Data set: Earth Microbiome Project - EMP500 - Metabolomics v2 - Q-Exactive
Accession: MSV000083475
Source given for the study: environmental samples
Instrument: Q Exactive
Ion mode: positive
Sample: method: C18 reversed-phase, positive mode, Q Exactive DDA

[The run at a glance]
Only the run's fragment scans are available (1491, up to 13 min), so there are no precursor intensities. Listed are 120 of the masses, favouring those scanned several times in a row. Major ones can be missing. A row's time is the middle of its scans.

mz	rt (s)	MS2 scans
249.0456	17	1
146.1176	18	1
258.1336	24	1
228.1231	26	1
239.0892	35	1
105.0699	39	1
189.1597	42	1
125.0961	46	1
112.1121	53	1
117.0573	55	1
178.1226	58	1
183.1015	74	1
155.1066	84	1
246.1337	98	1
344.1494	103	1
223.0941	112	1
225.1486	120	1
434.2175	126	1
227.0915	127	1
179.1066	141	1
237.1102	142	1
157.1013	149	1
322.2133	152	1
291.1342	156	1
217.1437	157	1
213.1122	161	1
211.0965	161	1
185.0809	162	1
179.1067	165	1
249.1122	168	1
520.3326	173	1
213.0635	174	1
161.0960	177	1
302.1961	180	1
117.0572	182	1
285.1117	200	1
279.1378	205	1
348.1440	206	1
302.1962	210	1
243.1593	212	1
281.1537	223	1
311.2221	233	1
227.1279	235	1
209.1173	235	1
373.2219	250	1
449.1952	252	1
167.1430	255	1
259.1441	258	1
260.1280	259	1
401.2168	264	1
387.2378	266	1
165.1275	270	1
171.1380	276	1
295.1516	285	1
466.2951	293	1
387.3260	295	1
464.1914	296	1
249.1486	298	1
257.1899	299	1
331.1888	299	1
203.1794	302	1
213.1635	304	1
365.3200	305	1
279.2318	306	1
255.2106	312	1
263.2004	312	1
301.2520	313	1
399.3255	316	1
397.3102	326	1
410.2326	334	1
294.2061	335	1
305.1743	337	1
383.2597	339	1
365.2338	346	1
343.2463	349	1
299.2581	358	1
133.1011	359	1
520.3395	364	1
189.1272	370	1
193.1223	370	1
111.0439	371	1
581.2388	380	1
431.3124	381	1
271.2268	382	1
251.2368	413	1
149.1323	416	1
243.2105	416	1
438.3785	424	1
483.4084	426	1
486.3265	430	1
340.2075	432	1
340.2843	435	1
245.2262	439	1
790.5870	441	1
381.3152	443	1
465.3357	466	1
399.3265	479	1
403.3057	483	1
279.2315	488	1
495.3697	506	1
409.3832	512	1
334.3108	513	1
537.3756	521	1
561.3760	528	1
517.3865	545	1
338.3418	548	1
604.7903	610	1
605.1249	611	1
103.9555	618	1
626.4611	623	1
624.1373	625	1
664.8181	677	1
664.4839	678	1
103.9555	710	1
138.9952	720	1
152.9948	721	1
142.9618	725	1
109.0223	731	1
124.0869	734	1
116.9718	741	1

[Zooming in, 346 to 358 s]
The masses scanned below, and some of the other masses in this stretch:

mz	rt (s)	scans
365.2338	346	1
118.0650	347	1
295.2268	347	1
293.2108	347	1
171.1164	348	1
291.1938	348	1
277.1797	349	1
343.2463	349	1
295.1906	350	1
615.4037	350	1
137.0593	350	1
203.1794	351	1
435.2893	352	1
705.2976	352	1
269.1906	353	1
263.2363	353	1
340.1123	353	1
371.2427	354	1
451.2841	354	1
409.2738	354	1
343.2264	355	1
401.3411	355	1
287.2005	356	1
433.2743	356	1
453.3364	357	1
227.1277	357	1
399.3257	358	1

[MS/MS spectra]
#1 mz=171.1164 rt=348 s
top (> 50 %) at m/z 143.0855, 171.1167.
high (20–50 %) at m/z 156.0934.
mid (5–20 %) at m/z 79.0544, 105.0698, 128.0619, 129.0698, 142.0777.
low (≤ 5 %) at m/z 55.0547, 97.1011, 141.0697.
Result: The ion is C13H15+. Confidence 0.98.
Annotated peaks: m/z 55.0547 C4H7+; m/z 79.0544 C6H7+ loss of C7H8; m/z 105.0698 C8H9+ loss of C5H6; m/z 128.0619 C10H8+•; m/z 129.0698 C10H9+ loss of C3H6; m/z 141.0697 C11H9+ loss of C2H6; m/z 142.0777 C11H10+•; m/z 143.0855 C11H11+ loss of C2H4; m/z 156.0934 C12H12+•; m/z 171.1167 C13H15+ (precursor)

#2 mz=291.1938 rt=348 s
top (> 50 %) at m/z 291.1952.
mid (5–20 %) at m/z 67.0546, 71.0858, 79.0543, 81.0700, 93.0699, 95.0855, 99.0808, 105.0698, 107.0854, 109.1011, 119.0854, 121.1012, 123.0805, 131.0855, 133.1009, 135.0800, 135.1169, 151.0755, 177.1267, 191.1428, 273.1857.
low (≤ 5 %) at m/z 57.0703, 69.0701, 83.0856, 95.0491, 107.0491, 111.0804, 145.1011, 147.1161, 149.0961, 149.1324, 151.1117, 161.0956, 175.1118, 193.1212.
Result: Small ions: 161.0956 C11H13O+, 151.1117 C10H15O+, 151.0755 C9H11O2+, 149.1324 C11H17+, 149.0961 C10H13O+, 145.1011 C11H13+, 135.1169 C10H15+, 135.0800 C9H11O+, 133.1009 C10H13+, 131.0855 C10H11+, 123.0805 C8H11O+, 119.0854 C9H11+, 111.0804 C7H11O+, 109.1011 C8H13+, 107.0854 C8H11+, 107.0491 C7H7O+, 105.0698 C8H9+, 99.0808 C6H11O+, 95.0855 C7H11+, 95.0491 C6H7O+, 93.0699 C7H9+, 83.0856 C6H11+, 81.0700 C6H9+, 79.0543 C6H7+, 71.0858 C5H11+, 69.0701 C5H9+, 67.0546 C5H7+, 57.0703 C4H9+.

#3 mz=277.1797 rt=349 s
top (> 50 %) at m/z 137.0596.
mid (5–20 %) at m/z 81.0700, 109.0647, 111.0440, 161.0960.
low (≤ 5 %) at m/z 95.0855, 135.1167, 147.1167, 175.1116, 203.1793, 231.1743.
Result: The ion is C17H25O3+. Confidence 1.00.
Annotated peaks: m/z 81.0700 C6H9+; m/z 95.0855 C7H11+; m/z 109.0647 C7H9O+; m/z 111.0440 C6H7O2+; m/z 135.1167 C10H15+; m/z 137.0596 C8H9O2+; m/z 147.1167 C11H15+; m/z 161.0960 C11H13O+; m/z 175.1116 C12H15O+; m/z 203.1793 C15H23+ loss of C2H2O3; m/z 231.1743 C16H23O+ loss of CH2O2

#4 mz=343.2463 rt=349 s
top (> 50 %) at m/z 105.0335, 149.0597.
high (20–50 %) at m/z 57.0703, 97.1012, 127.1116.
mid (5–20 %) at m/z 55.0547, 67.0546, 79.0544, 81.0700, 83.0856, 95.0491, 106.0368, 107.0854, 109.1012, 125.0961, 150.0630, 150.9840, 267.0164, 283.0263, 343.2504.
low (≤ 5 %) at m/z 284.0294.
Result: Best ion formula, uncertain: C19H35O5+. This scan alone may not settle the call. Confidence 0.51.
Annotated peaks: m/z 55.0547 C4H7+; m/z 57.0703 C4H9+; m/z 67.0546 C5H7+; m/z 79.0544 C6H7+; m/z 81.0700 C6H9+; m/z 83.0856 C6H11+; m/z 95.0491 C6H7O+; m/z 97.1012 C7H13+; m/z 105.0335 C7H5O+; m/z 107.0854 C8H11+; m/z 109.1012 C8H13+; m/z 125.0961 C8H13O+; m/z 127.1116 C8H15O+; m/z 149.0597 C9H9O2+; m/z 343.2504 C19H35O5+ (precursor)

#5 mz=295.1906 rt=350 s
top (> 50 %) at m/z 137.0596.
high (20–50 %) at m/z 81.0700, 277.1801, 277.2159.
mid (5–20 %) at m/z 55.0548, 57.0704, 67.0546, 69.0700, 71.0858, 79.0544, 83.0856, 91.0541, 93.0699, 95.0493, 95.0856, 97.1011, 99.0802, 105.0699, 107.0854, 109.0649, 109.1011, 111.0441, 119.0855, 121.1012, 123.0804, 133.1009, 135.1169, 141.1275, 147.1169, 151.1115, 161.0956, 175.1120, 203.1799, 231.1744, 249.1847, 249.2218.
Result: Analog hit: FA 18:2;O3 | [M+H-2H2O]+ | delta +1.9793 | +O -CH2. That gives C17H27O4+. The formula is firmer than the structure.
Annotated peaks: m/z 55.0548 C4H7+; m/z 67.0546 C5H7+; m/z 69.0700 C5H9+; m/z 79.0544 C6H7+; m/z 81.0700 C6H9+; m/z 83.0856 C6H11+; m/z 91.0541 C7H7+; m/z 93.0699 C7H9+; m/z 95.0493 C6H7O+; m/z 95.0856 C7H11+; m/z 97.1011 C7H13+; m/z 99.0802 C6H11O+; m/z 105.0699 C8H9+; m/z 107.0854 C8H11+; m/z 109.0649 C7H9O+; m/z 109.1011 C8H13+; m/z 111.0441 C6H7O2+; m/z 119.0855 C9H11+; m/z 123.0804 C8H11O+; m/z 133.1009 C10H13+; m/z 135.1169 C10H15+; m/z 137.0596 C8H9O2+; m/z 147.1169 C11H15+; m/z 151.1115 C10H15O+; m/z 161.0956 C11H13O+; m/z 175.1120 C12H15O+; m/z 231.1744 C16H23O+ loss of CH2O2 + H2O; m/z 249.1847 C16H25O2+ loss of CH2O2; m/z 277.1801 C17H25O3+ loss of H2O

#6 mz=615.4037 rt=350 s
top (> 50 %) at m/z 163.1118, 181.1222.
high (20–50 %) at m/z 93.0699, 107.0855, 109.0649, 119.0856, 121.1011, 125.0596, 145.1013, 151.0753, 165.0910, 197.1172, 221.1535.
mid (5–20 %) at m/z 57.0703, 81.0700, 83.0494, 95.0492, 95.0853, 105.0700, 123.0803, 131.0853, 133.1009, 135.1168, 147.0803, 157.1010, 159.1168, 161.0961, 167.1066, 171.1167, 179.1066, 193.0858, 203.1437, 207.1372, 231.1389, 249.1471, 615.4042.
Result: Ranked ion formulas (unconfirmed): C40H55O5+, score 0.77. The first would be C40H54O5 as [M+H]+. If C40H55O5+: peaks explained: 231.1389 C15H19O2+, 221.1535 C14H21O2+, 207.1372 C13H19O2+, 203.1437 C14H19O+, 197.1172 C11H17O3+, 193.0858 C11H13O3+, 181.1222 C11H17O2+, 179.1066 C11H15O2+, 171.1167 C13H15+, 167.1066 C10H15O2+, 165.0910 C10H13O2+, 163.1118 C11H15O+, 161.0961 C11H13O+, 159.1168 C12H15+, 157.1010 C12H13+, 151.0753 C9H11O2+, 147.0803 C10H11O+, 145.1013 C11H13+, 135.1168 C10H15+, 133.1009 C10H13+, 131.0853 C10H11+, 125.0596 C7H9O2+, 123.0803 C8H11O+, 119.0856 C9H11+, 109.0649 C7H9O+, 107.0855 C8H11+, 105.0700 C8H9+, 95.0853 C7H11+, 95.0492 C6H7O+, 93.0699 C7H9+, 83.0494 C5H7O+, 81.0700 C6H9+, 57.0703 C4H9+.

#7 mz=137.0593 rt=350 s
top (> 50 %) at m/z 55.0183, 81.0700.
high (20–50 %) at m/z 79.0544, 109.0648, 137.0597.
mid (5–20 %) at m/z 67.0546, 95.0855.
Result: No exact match. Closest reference: 4-Methylcatechol, Cc1ccc(O)c(O)c1 ([M+H]+ 125.0597), shifted by +12.0000 (+C). Ion C8H9O2+, neutral C8H8O2. The scaffold is a hypothesis.
Annotated peaks: m/z 55.0183 C3H3O+ loss of C5H6O; m/z 67.0546 C5H7+ loss of C3H2O2; m/z 79.0544 C6H7+ loss of C2H2O2; m/z 81.0700 C6H9+ loss of C2O2; m/z 109.0648 C7H9O+ loss of CO; m/z 137.0597 C8H9O2+ (precursor)

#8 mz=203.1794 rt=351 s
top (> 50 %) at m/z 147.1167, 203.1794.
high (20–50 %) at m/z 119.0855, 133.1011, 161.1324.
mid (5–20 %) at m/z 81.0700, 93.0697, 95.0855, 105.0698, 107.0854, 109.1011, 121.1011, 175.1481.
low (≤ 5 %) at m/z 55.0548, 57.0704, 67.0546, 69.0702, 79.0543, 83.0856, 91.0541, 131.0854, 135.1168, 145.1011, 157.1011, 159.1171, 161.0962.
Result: The ion is C15H23+. Confidence 1.00.
Annotated peaks: m/z 55.0548 C4H7+; m/z 57.0704 C4H9+; m/z 67.0546 C5H7+; m/z 69.0702 C5H9+; m/z 79.0543 C6H7+; m/z 81.0700 C6H9+; m/z 83.0856 C6H11+; m/z 91.0541 C7H7+; m/z 93.0697 C7H9+; m/z 95.0855 C7H11+; m/z 105.0698 C8H9+ loss of C7H14; m/z 107.0854 C8H11+ loss of C7H12; m/z 109.1011 C8H13+ loss of C7H10; m/z 119.0855 C9H11+ loss of C6H12; m/z 131.0854 C10H11+ loss of C5H12; m/z 133.1011 C10H13+ loss of C5H10; m/z 135.1168 C10H15+ loss of C5H8; m/z 145.1011 C11H13+ loss of C4H10; m/z 147.1167 C11H15+ loss of C4H8; m/z 159.1171 C12H15+ loss of C3H8; m/z 161.1324 C12H17+ loss of C3H6; m/z 175.1481 C13H19+ loss of C2H4; m/z 203.1794 C15H23+ (precursor)

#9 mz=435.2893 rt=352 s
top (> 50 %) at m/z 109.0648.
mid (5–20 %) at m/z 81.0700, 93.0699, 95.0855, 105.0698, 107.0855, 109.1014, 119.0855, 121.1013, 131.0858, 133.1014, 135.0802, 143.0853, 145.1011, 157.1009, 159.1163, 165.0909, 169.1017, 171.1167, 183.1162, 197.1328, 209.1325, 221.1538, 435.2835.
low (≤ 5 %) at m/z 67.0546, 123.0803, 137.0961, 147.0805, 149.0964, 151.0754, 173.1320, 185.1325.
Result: The ion is C29H39O3+. Confidence 0.98.
Annotated peaks: m/z 67.0546 C5H7+; m/z 81.0700 C6H9+; m/z 93.0699 C7H9+; m/z 95.0855 C7H11+; m/z 105.0698 C8H9+; m/z 107.0855 C8H11+; m/z 109.0648 C7H9O+; m/z 109.1014 C8H13+; m/z 119.0855 C9H11+; m/z 123.0803 C8H11O+; m/z 131.0858 C10H11+; m/z 133.1014 C10H13+; m/z 135.0802 C9H11O+; m/z 137.0961 C9H13O+; m/z 143.0853 C11H11+; m/z 145.1011 C11H13+; m/z 147.0805 C10H11O+; m/z 149.0964 C10H13O+; m/z 151.0754 C9H11O2+; m/z 157.1009 C12H13+; m/z 159.1163 C12H15+; m/z 165.0909 C10H13O2+; m/z 169.1017 C13H13+; m/z 171.1167 C13H15+; m/z 173.1320 C13H17+; m/z 183.1162 C14H15+; m/z 185.1325 C14H17+; m/z 197.1328 C15H17+; m/z 209.1325 C16H17+; m/z 221.1538 C14H21O2+

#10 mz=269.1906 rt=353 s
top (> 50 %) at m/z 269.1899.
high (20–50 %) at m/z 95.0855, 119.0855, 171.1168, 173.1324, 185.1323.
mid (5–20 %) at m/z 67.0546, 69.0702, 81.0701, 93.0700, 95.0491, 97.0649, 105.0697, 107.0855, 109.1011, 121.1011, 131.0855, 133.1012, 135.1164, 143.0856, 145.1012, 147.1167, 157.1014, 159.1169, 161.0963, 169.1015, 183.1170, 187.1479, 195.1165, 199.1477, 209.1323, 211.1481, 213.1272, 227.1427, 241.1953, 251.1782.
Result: The ion is C19H25O+. Confidence 1.00.
Annotated peaks: m/z 67.0546 C5H7+; m/z 69.0702 C5H9+; m/z 81.0701 C6H9+; m/z 93.0700 C7H9+; m/z 95.0491 C6H7O+; m/z 95.0855 C7H11+; m/z 97.0649 C6H9O+; m/z 105.0697 C8H9+; m/z 107.0855 C8H11+; m/z 109.1011 C8H13+; m/z 119.0855 C9H11+; m/z 131.0855 C10H11+; m/z 133.1012 C10H13+; m/z 135.1164 C10H15+; m/z 143.0856 C11H11+; m/z 145.1012 C11H13+; m/z 147.1167 C11H15+; m/z 157.1014 C12H13+; m/z 159.1169 C12H15+; m/z 161.0963 C11H13O+; m/z 169.1015 C13H13+; m/z 171.1168 C13H15+ loss of C6H10O; m/z 173.1324 C13H17+ loss of C6H8O; m/z 183.1170 C14H15+ loss of C5H10O; m/z 185.1323 C14H17+ loss of C5H8O; m/z 187.1479 C14H19+ loss of C5H6O; m/z 195.1165 C15H15+ loss of C4H10O; m/z 199.1477 C15H19+ loss of C4H6O; m/z 209.1323 C16H17+ loss of C3H8O; m/z 211.1481 C16H19+ loss of C3H6O; m/z 213.1272 C15H17O+ loss of C4H8; m/z 227.1427 C16H19O+ loss of C3H6; m/z 241.1953 C18H25+ loss of CO; m/z 269.1899 C19H25O+ (precursor)

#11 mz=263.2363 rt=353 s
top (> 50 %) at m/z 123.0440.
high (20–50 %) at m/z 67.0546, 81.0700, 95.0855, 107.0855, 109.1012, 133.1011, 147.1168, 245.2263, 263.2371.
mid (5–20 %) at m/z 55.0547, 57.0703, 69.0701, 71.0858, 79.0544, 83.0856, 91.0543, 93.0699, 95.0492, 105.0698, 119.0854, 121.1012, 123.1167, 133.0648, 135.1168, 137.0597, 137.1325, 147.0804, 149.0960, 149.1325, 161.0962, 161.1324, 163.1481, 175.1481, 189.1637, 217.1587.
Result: The ion is C18H31O+. Confidence 1.00. Class: Fatty Acyls.
Annotated peaks: m/z 55.0547 C4H7+; m/z 57.0703 C4H9+; m/z 67.0546 C5H7+; m/z 69.0701 C5H9+; m/z 71.0858 C5H11+; m/z 79.0544 C6H7+; m/z 81.0700 C6H9+; m/z 83.0856 C6H11+; m/z 91.0543 C7H7+; m/z 93.0699 C7H9+; m/z 95.0492 C6H7O+; m/z 95.0855 C7H11+; m/z 105.0698 C8H9+; m/z 107.0855 C8H11+; m/z 109.1012 C8H13+; m/z 119.0854 C9H11+; m/z 123.1167 C9H15+; m/z 133.1011 C10H13+; m/z 135.1168 C10H15+; m/z 137.1325 C10H17+; m/z 147.1168 C11H15+; m/z 149.0960 C10H13O+; m/z 149.1325 C11H17+; m/z 161.1324 C12H17+; m/z 163.1481 C12H19+; m/z 175.1481 C13H19+ loss of C5H12O; m/z 189.1637 C14H21+ loss of C4H10O; m/z 245.2263 C18H29+ loss of H2O; m/z 263.2371 C18H31O+ (precursor)

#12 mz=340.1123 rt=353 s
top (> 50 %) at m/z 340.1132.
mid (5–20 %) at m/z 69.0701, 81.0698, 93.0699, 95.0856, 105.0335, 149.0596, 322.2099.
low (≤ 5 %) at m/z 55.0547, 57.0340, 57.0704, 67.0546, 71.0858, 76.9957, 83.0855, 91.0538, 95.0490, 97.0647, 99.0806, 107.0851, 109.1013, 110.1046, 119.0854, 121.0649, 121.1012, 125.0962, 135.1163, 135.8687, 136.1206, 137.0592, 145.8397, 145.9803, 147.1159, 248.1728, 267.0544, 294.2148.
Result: Small ions: 135.1163 C10H15+, 125.0962 C8H13O+, 121.0649 C8H9O+, 119.0854 C9H11+, 109.1013 C8H13+, 107.0851 C8H11+, 99.0806 C6H11O+, 97.0647 C6H9O+, 95.0856 C7H11+, 95.0490 C6H7O+, 93.0699 C7H9+, 91.0538 C7H7+, 83.0855 C6H11+, 81.0698 C6H9+, 71.0858 C5H11+, 69.0701 C5H9+, 67.0546 C5H7+, 57.0704 C4H9+, 57.0340 C3H5O+, 55.0547 C4H7+.

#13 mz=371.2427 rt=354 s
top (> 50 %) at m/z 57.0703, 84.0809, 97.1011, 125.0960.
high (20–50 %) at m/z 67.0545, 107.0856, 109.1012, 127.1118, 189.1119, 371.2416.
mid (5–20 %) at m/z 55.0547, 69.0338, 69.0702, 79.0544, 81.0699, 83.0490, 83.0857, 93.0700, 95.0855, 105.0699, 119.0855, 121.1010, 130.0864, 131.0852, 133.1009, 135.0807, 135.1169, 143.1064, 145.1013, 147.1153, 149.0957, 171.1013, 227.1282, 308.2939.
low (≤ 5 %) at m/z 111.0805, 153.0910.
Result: Small ions: 171.1013 C9H15O3+, 149.0957 C10H13O+, 145.1013 C11H13+, 143.1064 C8H15O2+, 135.1169 C10H15+, 135.0807 C9H11O+, 133.1009 C10H13+, 131.0852 C10H11+, 130.0864 C6H12NO2+, 127.1118 C8H15O+, 125.0960 C8H13O+, 119.0855 C9H11+, 109.1012 C8H13+, 107.0856 C8H11+, 105.0699 C8H9+, 97.1011 C7H13+, 95.0855 C7H11+, 93.0700 C7H9+, 84.0809 C5H10N+, 83.0857 C6H11+, 83.0490 C5H7O+, 81.0699 C6H9+, 79.0544 C6H7+, 69.0702 C5H9+, 69.0338 C4H5O+, 67.0545 C5H7+, 57.0703 C4H9+, 55.0547 C4H7+. Often a marker: 84.0809 (lysine or pipecolate immonium); isomers are possible.

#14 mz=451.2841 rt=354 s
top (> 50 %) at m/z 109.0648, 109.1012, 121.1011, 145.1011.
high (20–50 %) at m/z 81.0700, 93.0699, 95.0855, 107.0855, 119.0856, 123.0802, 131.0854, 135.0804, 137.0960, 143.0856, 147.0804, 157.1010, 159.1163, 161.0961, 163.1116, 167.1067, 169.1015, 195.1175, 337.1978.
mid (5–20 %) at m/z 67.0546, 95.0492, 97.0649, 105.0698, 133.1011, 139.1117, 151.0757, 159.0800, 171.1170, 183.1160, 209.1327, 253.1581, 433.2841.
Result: The ion is C29H39O4+. Confidence 0.98.
Annotated peaks: m/z 67.0546 C5H7+; m/z 81.0700 C6H9+; m/z 93.0699 C7H9+; m/z 95.0492 C6H7O+; m/z 95.0855 C7H11+; m/z 97.0649 C6H9O+; m/z 105.0698 C8H9+; m/z 107.0855 C8H11+; m/z 109.0648 C7H9O+; m/z 109.1012 C8H13+; m/z 119.0856 C9H11+; m/z 123.0802 C8H11O+; m/z 131.0854 C10H11+; m/z 133.1011 C10H13+; m/z 135.0804 C9H11O+; m/z 137.0960 C9H13O+; m/z 139.1117 C9H15O+; m/z 143.0856 C11H11+; m/z 145.1011 C11H13+; m/z 147.0804 C10H11O+; m/z 151.0757 C9H11O2+; m/z 157.1010 C12H13+; m/z 159.0800 C11H11O+; m/z 159.1163 C12H15+; m/z 161.0961 C11H13O+; m/z 163.1116 C11H15O+; m/z 167.1067 C10H15O2+; m/z 169.1015 C13H13+; m/z 171.1170 C13H15+; m/z 183.1160 C14H15+; m/z 195.1175 C15H15+; m/z 209.1327 C16H17+; m/z 253.1581 C18H21O+

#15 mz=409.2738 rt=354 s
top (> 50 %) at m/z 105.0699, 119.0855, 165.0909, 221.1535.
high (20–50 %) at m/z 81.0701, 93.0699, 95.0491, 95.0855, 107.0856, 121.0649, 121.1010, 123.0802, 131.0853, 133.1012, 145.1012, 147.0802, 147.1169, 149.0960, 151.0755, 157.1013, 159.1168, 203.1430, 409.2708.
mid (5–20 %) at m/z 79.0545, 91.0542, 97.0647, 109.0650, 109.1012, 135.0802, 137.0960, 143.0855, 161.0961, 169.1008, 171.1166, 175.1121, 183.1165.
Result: The ion is C27H37O3+. Confidence 0.99. Class: Prenol lipids.
Annotated peaks: m/z 79.0545 C6H7+; m/z 81.0701 C6H9+; m/z 91.0542 C7H7+; m/z 93.0699 C7H9+; m/z 95.0491 C6H7O+; m/z 95.0855 C7H11+; m/z 97.0647 C6H9O+; m/z 105.0699 C8H9+; m/z 107.0856 C8H11+; m/z 109.0650 C7H9O+; m/z 109.1012 C8H13+; m/z 119.0855 C9H11+; m/z 121.0649 C8H9O+; m/z 123.0802 C8H11O+; m/z 131.0853 C10H11+; m/z 133.1012 C10H13+; m/z 135.0802 C9H11O+; m/z 137.0960 C9H13O+; m/z 143.0855 C11H11+; m/z 145.1012 C11H13+; m/z 147.0802 C10H11O+; m/z 147.1169 C11H15+; m/z 149.0960 C10H13O+; m/z 151.0755 C9H11O2+; m/z 157.1013 C12H13+; m/z 159.1168 C12H15+; m/z 161.0961 C11H13O+; m/z 165.0909 C10H13O2+; m/z 169.1008 C13H13+; m/z 171.1166 C13H15+; m/z 175.1121 C12H15O+; m/z 183.1165 C14H15+; m/z 203.1430 C14H19O+; m/z 221.1535 C14H21O2+; m/z 409.2708 C27H37O3+ (precursor)

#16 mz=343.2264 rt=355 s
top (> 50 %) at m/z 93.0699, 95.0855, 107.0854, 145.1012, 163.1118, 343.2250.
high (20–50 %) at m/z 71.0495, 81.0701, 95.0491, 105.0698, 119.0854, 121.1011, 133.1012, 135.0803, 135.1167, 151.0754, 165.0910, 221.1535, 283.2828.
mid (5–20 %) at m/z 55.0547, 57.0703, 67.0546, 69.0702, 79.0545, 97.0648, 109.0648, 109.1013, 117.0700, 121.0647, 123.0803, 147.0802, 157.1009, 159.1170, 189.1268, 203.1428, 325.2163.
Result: The ion is C22H31O3+. Confidence 1.00.
Annotated peaks: m/z 55.0547 C4H7+; m/z 57.0703 C4H9+; m/z 67.0546 C5H7+; m/z 69.0702 C5H9+; m/z 71.0495 C4H7O+; m/z 79.0545 C6H7+; m/z 81.0701 C6H9+; m/z 93.0699 C7H9+; m/z 95.0491 C6H7O+; m/z 95.0855 C7H11+; m/z 97.0648 C6H9O+; m/z 105.0698 C8H9+; m/z 107.0854 C8H11+; m/z 109.0648 C7H9O+; m/z 109.1013 C8H13+; m/z 117.0700 C9H9+; m/z 119.0854 C9H11+; m/z 121.0647 C8H9O+; m/z 123.0803 C8H11O+; m/z 133.1012 C10H13+; m/z 135.0803 C9H11O+; m/z 135.1167 C10H15+; m/z 145.1012 C11H13+; m/z 147.0802 C10H11O+; m/z 151.0754 C9H11O2+; m/z 157.1009 C12H13+; m/z 159.1170 C12H15+; m/z 163.1118 C11H15O+; m/z 165.0910 C10H13O2+; m/z 189.1268 C13H17O+; m/z 203.1428 C14H19O+; m/z 221.1535 C14H21O2+; m/z 325.2163 C22H29O2+ loss of H2O; m/z 343.2250 C22H31O3+ (precursor)

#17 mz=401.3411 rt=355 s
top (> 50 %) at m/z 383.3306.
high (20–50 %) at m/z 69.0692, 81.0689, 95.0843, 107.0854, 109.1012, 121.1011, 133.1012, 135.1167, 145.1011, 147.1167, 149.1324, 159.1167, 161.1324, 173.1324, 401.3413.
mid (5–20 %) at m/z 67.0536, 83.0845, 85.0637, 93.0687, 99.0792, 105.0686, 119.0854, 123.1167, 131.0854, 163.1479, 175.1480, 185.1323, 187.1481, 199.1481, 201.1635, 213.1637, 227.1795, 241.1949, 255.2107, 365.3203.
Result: The ion is C27H45O2+. Confidence 1.00. Class: Steroids and steroid derivatives.
Annotated peaks: m/z 67.0536 C5H7+; m/z 69.0692 C5H9+; m/z 81.0689 C6H9+; m/z 83.0845 C6H11+; m/z 107.0854 C8H11+; m/z 109.1012 C8H13+; m/z 119.0854 C9H11+; m/z 123.1167 C9H15+; m/z 131.0854 C10H11+; m/z 133.1012 C10H13+; m/z 135.1167 C10H15+; m/z 145.1011 C11H13+; m/z 147.1167 C11H15+; m/z 149.1324 C11H17+; m/z 159.1167 C12H15+; m/z 161.1324 C12H17+; m/z 163.1479 C12H19+; m/z 173.1324 C13H17+; m/z 175.1480 C13H19+; m/z 185.1323 C14H17+; m/z 187.1481 C14H19+; m/z 199.1481 C15H19+; m/z 201.1635 C15H21+; m/z 213.1637 C16H21+; m/z 227.1795 C17H23+; m/z 241.1949 C18H25+; m/z 255.2107 C19H27+; m/z 365.3203 C27H41+ loss of 2 H2O; m/z 383.3306 C27H43O+ loss of H2O; m/z 401.3413 C27H45O2+ (precursor)
Candidates, with the chance of each: cholest-5-ene-3beta,7alpha,26-triol, CC(CO)CCCC(C)C1CCC2C3C(O)C=C4CC(O)CCC4(C)C3CCC12C as [M+H-H2O]+ 0.25; CC(CO)CCCC(C)C1CCC2C3C(O)CC4C(O)C(O)CCC4(C)C3CCC12C as [M+H-2H2O]+ 0.14; Cholestane-3,5,6,26-tetrol, CC(CO)CCCC(C)C1CCC2C3CC(O)C4(O)CC(O)CCC4(C)C3CCC12C as [M+H-2H2O]+ 0.14; cholesta-5,7-dien-3beta,25-diol, CC(CCCC(C)(C)O)C1CCC2C3=CC=C4CC(O)CCC4(C)C3CCC21C as [M+H]+ 0.08; CC(CO)CCCC(C)C1CCC2C3C(O)C(O)C4CC(O)CCC4(C)C3CCC12C as [M+H-2H2O]+ 0.05; other 0.34

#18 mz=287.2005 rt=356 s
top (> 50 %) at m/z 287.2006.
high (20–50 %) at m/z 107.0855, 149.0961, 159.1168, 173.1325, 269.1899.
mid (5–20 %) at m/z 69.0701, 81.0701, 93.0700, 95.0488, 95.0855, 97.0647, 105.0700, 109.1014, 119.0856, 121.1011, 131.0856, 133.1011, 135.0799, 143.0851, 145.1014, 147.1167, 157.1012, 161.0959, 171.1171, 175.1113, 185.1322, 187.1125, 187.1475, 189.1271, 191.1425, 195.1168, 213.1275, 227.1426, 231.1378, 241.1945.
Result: The ion is C19H27O2+. Confidence 0.99.
Annotated peaks: m/z 69.0701 C5H9+; m/z 81.0701 C6H9+; m/z 93.0700 C7H9+; m/z 95.0488 C6H7O+; m/z 95.0855 C7H11+; m/z 97.0647 C6H9O+; m/z 105.0700 C8H9+; m/z 107.0855 C8H11+; m/z 109.1014 C8H13+; m/z 119.0856 C9H11+; m/z 131.0856 C10H11+; m/z 133.1011 C10H13+; m/z 135.0799 C9H11O+; m/z 143.0851 C11H11+; m/z 145.1014 C11H13+; m/z 147.1167 C11H15+; m/z 149.0961 C10H13O+; m/z 157.1012 C12H13+; m/z 159.1168 C12H15+; m/z 161.0959 C11H13O+; m/z 171.1171 C13H15+; m/z 173.1325 C13H17+; m/z 175.1113 C12H15O+; m/z 185.1322 C14H17+; m/z 187.1125 C13H15O+; m/z 187.1475 C14H19+; m/z 189.1271 C13H17O+ loss of C6H10O; m/z 191.1425 C13H19O+ loss of C6H8O; m/z 213.1275 C15H17O+ loss of C4H10O; m/z 227.1426 C16H19O+ loss of C3H8O; m/z 231.1378 C15H19O2+ loss of C4H8; m/z 241.1945 C18H25+ loss of CH2O2; m/z 269.1899 C19H25O+ loss of H2O; m/z 287.2006 C19H27O2+ (precursor)

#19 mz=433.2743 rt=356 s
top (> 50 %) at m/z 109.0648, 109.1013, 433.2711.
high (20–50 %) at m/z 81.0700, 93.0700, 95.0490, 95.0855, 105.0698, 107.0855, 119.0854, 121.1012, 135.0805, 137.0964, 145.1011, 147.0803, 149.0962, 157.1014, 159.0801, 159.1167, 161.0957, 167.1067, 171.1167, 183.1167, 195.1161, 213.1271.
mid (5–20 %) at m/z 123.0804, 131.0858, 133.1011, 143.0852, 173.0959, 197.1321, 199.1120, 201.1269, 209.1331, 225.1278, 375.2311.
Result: Best ion formula, uncertain: C29H37O3+. This ion alone may not settle the call. Confidence 0.75.
Annotated peaks: m/z 81.0700 C6H9+; m/z 93.0700 C7H9+; m/z 95.0490 C6H7O+; m/z 95.0855 C7H11+; m/z 105.0698 C8H9+; m/z 107.0855 C8H11+; m/z 109.0648 C7H9O+; m/z 109.1013 C8H13+; m/z 119.0854 C9H11+; m/z 123.0804 C8H11O+; m/z 131.0858 C10H11+; m/z 133.1011 C10H13+; m/z 135.0805 C9H11O+; m/z 137.0964 C9H13O+; m/z 143.0852 C11H11+; m/z 145.1011 C11H13+; m/z 147.0803 C10H11O+; m/z 149.0962 C10H13O+; m/z 157.1014 C12H13+; m/z 159.0801 C11H11O+; m/z 159.1167 C12H15+; m/z 161.0957 C11H13O+; m/z 167.1067 C10H15O2+; m/z 171.1167 C13H15+; m/z 173.0959 C12H13O+; m/z 183.1167 C14H15+; m/z 195.1161 C15H15+; m/z 197.1321 C15H17+; m/z 199.1120 C14H15O+; m/z 201.1269 C14H17O+; m/z 209.1331 C16H17+; m/z 213.1271 C15H17O+; m/z 225.1278 C16H17O+; m/z 375.2311 C26H31O2+ loss of C3H6O; m/z 433.2711 C29H37O3+ (precursor)

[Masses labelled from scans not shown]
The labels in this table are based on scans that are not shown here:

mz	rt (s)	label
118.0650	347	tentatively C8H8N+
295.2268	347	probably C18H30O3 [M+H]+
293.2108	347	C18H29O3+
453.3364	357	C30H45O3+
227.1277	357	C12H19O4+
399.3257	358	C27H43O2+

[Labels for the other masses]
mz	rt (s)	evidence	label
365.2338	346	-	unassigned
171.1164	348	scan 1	C13H15+
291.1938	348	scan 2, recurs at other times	unassigned (perhaps background, or a peak's tail)
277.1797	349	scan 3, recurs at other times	C17H25O3+ (perhaps background, or a peak's tail)
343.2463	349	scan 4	tentatively C19H35O5+
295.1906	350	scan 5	C17H27O4+
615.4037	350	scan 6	unassigned
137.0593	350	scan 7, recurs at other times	probably C8H8O2 [M+H]+ (perhaps background, or a peak's tail)
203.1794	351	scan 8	C15H23+
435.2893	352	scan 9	C29H39O3+
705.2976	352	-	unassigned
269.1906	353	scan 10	C19H25O+
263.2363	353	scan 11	C18H31O+
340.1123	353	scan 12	unassigned
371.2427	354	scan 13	unassigned
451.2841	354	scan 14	C29H39O4+
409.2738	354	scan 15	C27H37O3+
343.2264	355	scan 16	C22H31O3+
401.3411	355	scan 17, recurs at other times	C27H45O2+ (perhaps background, or a peak's tail)
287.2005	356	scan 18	C19H27O2+
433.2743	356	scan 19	tentatively C29H37O3+